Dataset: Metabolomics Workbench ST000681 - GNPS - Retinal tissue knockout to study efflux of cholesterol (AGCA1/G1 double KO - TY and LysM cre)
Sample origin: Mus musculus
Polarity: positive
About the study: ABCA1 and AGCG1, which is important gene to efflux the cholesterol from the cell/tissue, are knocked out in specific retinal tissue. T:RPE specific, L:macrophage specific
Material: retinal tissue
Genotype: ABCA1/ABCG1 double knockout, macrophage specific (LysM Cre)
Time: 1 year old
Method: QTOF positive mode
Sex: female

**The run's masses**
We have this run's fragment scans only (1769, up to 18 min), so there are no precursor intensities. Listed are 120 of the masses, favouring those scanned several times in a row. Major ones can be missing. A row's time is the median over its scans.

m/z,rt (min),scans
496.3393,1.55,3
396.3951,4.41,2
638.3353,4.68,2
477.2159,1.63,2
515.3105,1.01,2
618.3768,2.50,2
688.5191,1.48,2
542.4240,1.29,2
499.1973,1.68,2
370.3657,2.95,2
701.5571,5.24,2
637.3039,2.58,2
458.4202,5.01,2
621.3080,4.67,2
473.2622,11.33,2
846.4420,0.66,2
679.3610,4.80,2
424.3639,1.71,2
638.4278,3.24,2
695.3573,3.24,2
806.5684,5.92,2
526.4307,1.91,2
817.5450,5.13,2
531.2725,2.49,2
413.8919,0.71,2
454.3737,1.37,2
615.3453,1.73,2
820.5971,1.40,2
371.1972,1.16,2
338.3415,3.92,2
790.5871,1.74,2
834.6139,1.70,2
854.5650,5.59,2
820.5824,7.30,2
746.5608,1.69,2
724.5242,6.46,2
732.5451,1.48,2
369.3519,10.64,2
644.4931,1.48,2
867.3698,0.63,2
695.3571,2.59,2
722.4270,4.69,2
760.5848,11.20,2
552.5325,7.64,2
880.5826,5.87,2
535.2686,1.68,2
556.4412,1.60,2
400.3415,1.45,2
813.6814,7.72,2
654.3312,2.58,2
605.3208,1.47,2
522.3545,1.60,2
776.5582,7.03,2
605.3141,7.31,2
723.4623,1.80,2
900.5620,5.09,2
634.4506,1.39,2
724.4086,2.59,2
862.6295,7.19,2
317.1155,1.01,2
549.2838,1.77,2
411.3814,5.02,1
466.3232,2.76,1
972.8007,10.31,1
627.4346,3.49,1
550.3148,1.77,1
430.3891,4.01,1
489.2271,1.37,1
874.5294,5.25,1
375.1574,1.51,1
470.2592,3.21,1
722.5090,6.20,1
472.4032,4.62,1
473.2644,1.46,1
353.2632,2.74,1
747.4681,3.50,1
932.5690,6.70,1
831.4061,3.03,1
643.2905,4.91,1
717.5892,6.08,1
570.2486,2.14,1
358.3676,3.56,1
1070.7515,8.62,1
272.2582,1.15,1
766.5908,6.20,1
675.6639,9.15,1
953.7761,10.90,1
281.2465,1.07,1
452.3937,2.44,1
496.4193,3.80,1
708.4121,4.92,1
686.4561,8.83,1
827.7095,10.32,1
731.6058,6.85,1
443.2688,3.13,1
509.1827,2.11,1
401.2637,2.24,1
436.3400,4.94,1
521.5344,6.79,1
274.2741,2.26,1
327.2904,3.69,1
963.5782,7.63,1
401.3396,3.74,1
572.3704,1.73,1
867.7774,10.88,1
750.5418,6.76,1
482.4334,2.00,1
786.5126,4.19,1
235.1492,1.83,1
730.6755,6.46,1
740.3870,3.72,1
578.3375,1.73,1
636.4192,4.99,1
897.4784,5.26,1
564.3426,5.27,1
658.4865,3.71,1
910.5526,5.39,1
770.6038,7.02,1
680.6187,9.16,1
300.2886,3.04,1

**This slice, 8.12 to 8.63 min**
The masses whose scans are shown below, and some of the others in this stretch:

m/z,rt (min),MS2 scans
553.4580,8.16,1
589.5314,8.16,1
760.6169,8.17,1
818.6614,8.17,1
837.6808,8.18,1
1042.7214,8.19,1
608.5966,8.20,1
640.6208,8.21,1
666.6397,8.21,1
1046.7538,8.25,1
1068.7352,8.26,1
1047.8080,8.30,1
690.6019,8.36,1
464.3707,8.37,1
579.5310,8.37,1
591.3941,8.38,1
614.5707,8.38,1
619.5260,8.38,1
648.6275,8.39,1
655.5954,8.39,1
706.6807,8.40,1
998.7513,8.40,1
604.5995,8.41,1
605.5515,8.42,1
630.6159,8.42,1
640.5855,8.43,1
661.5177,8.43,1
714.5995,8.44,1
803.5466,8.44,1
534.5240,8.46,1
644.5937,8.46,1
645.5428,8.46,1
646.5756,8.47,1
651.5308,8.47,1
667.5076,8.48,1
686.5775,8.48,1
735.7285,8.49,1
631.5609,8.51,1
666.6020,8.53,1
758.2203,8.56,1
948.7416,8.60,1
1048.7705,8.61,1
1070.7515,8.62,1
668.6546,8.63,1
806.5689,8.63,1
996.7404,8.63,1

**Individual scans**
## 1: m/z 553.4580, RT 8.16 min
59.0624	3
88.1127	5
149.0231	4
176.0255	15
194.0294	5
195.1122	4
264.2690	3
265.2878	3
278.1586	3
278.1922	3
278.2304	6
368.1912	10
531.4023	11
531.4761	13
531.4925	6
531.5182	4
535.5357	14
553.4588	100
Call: Ion formula C35H62NaO3+; adduct and structure open. This ion alone may not settle the call.

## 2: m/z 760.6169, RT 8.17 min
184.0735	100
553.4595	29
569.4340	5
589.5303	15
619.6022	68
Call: Ion formula C43H87NO7P+; adduct and structure open. Likely class: Glycerophospholipids.
Annotated peaks: 184.0735: C5H15NO4P+; 553.4595: C30H66O6P+; 619.6022: C41H79O3+

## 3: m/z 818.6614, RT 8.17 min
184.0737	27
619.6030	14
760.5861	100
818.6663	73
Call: Best ion formula, uncertain: C46H93NO8P+.
Annotated peaks: 184.0737: C5H15NO4P+; 619.6030: C41H79O3+; 760.5861: C42H83NO8P+ (loss of C4H10); 818.6663: precursor

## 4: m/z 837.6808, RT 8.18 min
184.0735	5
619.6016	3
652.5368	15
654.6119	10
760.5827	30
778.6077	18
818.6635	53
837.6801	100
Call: Ion C47H95N2NaO6P+, likely [M+Na]+ of C47H95N2O6P; structure open.
Annotated peaks: 778.6077: C44H86NNaO6P+ (loss of C3H9N); 837.6801: precursor

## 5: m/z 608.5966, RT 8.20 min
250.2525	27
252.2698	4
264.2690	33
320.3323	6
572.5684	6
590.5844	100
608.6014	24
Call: Ion formula C39H78NO3+; adduct and structure open.

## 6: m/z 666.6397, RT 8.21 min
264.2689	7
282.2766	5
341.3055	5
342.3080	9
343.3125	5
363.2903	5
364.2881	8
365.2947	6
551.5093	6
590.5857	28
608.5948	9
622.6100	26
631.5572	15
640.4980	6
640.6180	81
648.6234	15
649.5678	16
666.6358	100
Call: Likely inorganic or metal-containing ion.

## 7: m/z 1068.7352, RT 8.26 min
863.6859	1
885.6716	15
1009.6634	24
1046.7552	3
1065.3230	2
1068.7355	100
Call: Ion C64H104NNaO8P+, likely [M+Na]+ of C64H104NO8P; structure open.
Annotated peaks: 1009.6634: C61H95NaO8P+ (loss of C3H9N); 1068.7355: precursor

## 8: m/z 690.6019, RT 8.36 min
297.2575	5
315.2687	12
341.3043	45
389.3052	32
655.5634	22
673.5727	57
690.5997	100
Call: diacylglycerol; DG 18:0_22:4; C43H76O5; [M+NH4]+.
Annotated peaks: 297.2575: C22H33+; 315.2687: C22H35O+; 341.3043: C21H41O3+; 389.3052: C25H41O3+; 690.5997: precursor

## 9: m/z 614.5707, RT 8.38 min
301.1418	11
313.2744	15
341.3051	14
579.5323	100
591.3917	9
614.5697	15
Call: Ion formula C37H76NO5+; adduct and structure open. A better scan would help confirm this.

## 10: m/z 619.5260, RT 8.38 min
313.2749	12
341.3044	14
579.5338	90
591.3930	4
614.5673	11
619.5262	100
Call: Best ion formula, uncertain: C37H72NaO5+.
Annotated peaks: 313.2749: C19H37O3+; 341.3044: C21H41O3+; 619.5262: precursor

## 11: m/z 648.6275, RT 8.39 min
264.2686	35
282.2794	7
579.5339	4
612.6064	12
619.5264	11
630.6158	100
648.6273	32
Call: Lipid: Cer 18:1;O2/24:1 (C42H81NO3, [M+H]+).
Annotated peaks: 264.2686: C18H34N+; 282.2794: C18H36NO+; 612.6064: C42H78NO+ (loss of 2 H2O); 648.6273: precursor

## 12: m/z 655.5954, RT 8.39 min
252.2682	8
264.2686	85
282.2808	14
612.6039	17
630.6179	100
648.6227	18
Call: Likely inorganic or metal-containing ion.

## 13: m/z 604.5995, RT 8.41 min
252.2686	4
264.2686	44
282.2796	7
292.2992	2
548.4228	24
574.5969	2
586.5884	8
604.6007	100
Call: Ion formula C40H78NO2+; adduct and structure open. Likely class: Sphingolipids.
Annotated peaks: 252.2686: C17H34N+; 264.2686: C18H34N+; 282.2796: C18H36NO+; 292.2992: C20H38N+; 574.5969: C39H76NO+ (loss of CH2O); 604.6007: precursor

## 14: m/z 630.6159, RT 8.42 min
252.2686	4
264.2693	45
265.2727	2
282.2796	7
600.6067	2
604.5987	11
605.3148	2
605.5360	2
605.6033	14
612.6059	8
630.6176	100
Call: Appears at about the same time as scan 11, and the two masses fit one molecule, C42H81NO3, as [M+H]+ there and [M+H-H2O]+ here. So this ion is probably C42H80NO2+.
Annotated peaks: 252.2686: C17H34N+; 264.2693: C18H34N+; 282.2796: C18H36NO+; 600.6067: C41H78NO+ (loss of CH2O)

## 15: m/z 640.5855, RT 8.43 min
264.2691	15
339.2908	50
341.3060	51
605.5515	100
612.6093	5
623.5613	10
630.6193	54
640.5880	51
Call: The fragments point to diacylglycerol: DG 18:0_18:1, C39H74O5, [M+NH4]+. Chain lengths come from the fragments; sn-positions and double-bond positions are open.
Annotated peaks: 264.2691: C18H34N+; 339.2908: C21H39O3+; 341.3060: C21H41O3+; 605.5515: C39H73O4+ (loss of H2O + NH3); 623.5613: C39H75O5+ (loss of NH3); 640.5880: precursor

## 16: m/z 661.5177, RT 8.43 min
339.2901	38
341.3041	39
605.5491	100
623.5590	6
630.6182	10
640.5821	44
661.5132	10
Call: Appears at about the same time as scan 15, and together they fit one molecule, C39H74O5, as [M+NH4]+ there and [M+K]+ here. That would make the ion C39H74KO5+.
Annotated peaks: 339.2901: C21H39O3+; 341.3041: C21H41O3+; 605.5491: C39H73O4+ (loss of HKO); 661.5132: precursor

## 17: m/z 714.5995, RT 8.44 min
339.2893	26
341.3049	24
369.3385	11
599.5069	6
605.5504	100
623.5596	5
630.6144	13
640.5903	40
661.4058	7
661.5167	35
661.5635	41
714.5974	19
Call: Best ion formula, uncertain: C45H80NO5+.
Annotated peaks: 339.2893: C21H39O3+; 341.3049: C21H41O3+; 369.3385: C23H45O3+; 599.5069: C39H67O4+; 605.5504: C39H73O4+; 623.5596: C39H75O5+ (loss of C6H5N); 661.5635: C41H75NO5+•; 714.5974: precursor

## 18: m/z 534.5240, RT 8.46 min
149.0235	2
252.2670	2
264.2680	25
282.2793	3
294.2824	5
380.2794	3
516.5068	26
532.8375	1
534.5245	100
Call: Best ion formula, uncertain: C35H68NO2+. A better scan would help confirm this.

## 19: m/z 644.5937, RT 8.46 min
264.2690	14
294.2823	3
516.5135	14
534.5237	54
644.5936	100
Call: Best ion formula, uncertain: C40H79NNaO3+. A better scan would help confirm this.
Annotated peaks: 264.2690: C18H34N+; 644.5936: precursor

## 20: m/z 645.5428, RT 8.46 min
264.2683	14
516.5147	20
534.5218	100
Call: Elutes with scan 15, and together they fit one molecule, C39H74O5, as [M+NH4]+ there and [M+Na]+ here. So this ion is probably C39H74NaO5+.

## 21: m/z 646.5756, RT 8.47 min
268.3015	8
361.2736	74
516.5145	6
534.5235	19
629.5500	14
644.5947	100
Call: Best ion formula, uncertain: C41H76NO4+.
Annotated peaks: 268.3015: C18H38N+; 361.2736: C23H37O3+; 516.5145: C35H66NO+; 534.5235: C35H68NO2+; 629.5500: C41H73O4+ (loss of NH3)

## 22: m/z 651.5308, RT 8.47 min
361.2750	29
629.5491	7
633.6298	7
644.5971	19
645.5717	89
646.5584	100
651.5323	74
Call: Likely inorganic or metal-containing ion.

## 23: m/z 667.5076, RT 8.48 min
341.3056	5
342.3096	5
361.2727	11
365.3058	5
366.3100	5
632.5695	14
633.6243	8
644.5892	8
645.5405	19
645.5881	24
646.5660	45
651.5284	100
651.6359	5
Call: Best ion formula, uncertain: C41H72KO4+. This ion alone may not settle the call. Much of the strong signal is not assigned to this ion.

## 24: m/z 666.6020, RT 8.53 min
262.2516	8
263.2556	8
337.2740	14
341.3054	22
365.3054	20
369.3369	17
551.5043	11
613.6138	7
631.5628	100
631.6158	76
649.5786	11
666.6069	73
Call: DG 38:2, C41H76O5, [M+NH4]+; diacylglycerol by its class-specific fragments.
Annotated peaks: 337.2740: C21H37O3+; 341.3054: C21H41O3+; 365.3054: C23H41O3+; 369.3369: C23H45O3+; 551.5043: C35H67O4+; 649.5786: C41H77O5+ (loss of NH3); 666.6069: precursor

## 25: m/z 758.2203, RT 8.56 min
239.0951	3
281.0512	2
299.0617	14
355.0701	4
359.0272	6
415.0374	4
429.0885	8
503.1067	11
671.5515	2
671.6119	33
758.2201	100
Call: Likely siloxane background ion.

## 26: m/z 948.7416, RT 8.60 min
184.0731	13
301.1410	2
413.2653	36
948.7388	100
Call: Best ion formula, uncertain: C56H103NO8P+.
Annotated peaks: 184.0731: C5H15NO4P+; 301.1410: C11H26O7P+; 413.2653: C19H42O7P+; 948.7388: precursor

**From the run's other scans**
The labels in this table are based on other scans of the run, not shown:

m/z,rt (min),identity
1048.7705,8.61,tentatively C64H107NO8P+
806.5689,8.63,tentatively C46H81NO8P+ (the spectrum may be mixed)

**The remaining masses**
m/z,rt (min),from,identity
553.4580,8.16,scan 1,probably C35H62NaO3+
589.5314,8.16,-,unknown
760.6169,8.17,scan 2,C43H87NO7P+
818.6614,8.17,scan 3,tentatively C46H93NO8P+
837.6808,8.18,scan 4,probably C47H95N2O6P [M+Na]+
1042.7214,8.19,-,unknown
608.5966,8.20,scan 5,probably C39H78NO3+
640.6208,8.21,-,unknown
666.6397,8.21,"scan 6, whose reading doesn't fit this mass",unknown
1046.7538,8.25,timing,probably [M+H]+ of the molecule that gives 1068.7352 (C64H104NO8P)
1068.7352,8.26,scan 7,probably C64H104NO8P [M+Na]+
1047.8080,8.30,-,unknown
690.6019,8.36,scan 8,"DG 18:0_22:4, C43H76O5 [M+NH4]+"
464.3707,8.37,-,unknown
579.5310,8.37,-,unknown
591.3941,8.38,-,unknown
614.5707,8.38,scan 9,probably C37H76NO5+
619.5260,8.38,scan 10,tentatively C37H72NaO5+
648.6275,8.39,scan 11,"Cer 18:1;O2/24:1, C42H81NO3 [M+H]+"
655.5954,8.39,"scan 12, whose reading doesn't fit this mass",unknown
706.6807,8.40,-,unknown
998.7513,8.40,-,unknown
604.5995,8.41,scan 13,C40H78NO2+
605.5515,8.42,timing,probably [M+H-H2O]+ of the molecule that gives 640.5855 (DG 18:0_18:1)
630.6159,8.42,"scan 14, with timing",probably [M+H-H2O]+ of the molecule that gives 648.6275 (Cer 18:1;O2/24:1)
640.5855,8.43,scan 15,"DG 18:0_18:1, C39H74O5 [M+NH4]+"
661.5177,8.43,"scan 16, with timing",probably [M+K]+ of the molecule that gives 640.5855 (DG 18:0_18:1)
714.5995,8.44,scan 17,tentatively C45H80NO5+
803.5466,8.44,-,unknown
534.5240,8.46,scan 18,tentatively C35H68NO2+
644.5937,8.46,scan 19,tentatively C40H79NNaO3+
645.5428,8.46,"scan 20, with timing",probably [M+Na]+ of the molecule that gives 640.5855 (DG 18:0_18:1)
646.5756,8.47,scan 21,tentatively C41H76NO4+
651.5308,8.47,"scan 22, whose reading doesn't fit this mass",unknown
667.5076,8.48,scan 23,tentatively C41H72KO4+ (the spectrum may be mixed)
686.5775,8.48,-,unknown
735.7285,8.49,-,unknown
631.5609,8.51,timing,probably [M+H-H2O]+ of the molecule that gives 666.6020 (DG 38:2)
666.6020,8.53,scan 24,"DG 38:2, C41H76O5 [M+NH4]+"
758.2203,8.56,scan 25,probably a siloxane background ion
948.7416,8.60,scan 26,tentatively C56H103NO8P+
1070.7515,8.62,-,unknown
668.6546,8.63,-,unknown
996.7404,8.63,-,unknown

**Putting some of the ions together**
- At 8.26 min, 2 masses probably come from one molecule, C64H104NO8P: 1068.7352 [M+Na]+ and 1046.7538 [M+H]+.
- At 8.39 min, 2 masses probably come from one molecule, Cer 18:1;O2/24:1 (C42H81NO3): 648.6275 [M+H]+ and 630.6159 [M+H-H2O]+.
- At 8.43 min, 4 masses probably come from one molecule, DG 18:0_18:1 (C39H74O5): 640.5855 [M+NH4]+, 645.5428 [M+Na]+, 661.5177 [M+K]+ and 605.5515 [M+H-H2O]+.
- At 8.53 min, 2 masses probably come from one molecule, DG 38:2 (C41H76O5): 666.6020 [M+NH4]+ and 631.5609 [M+H-H2O]+.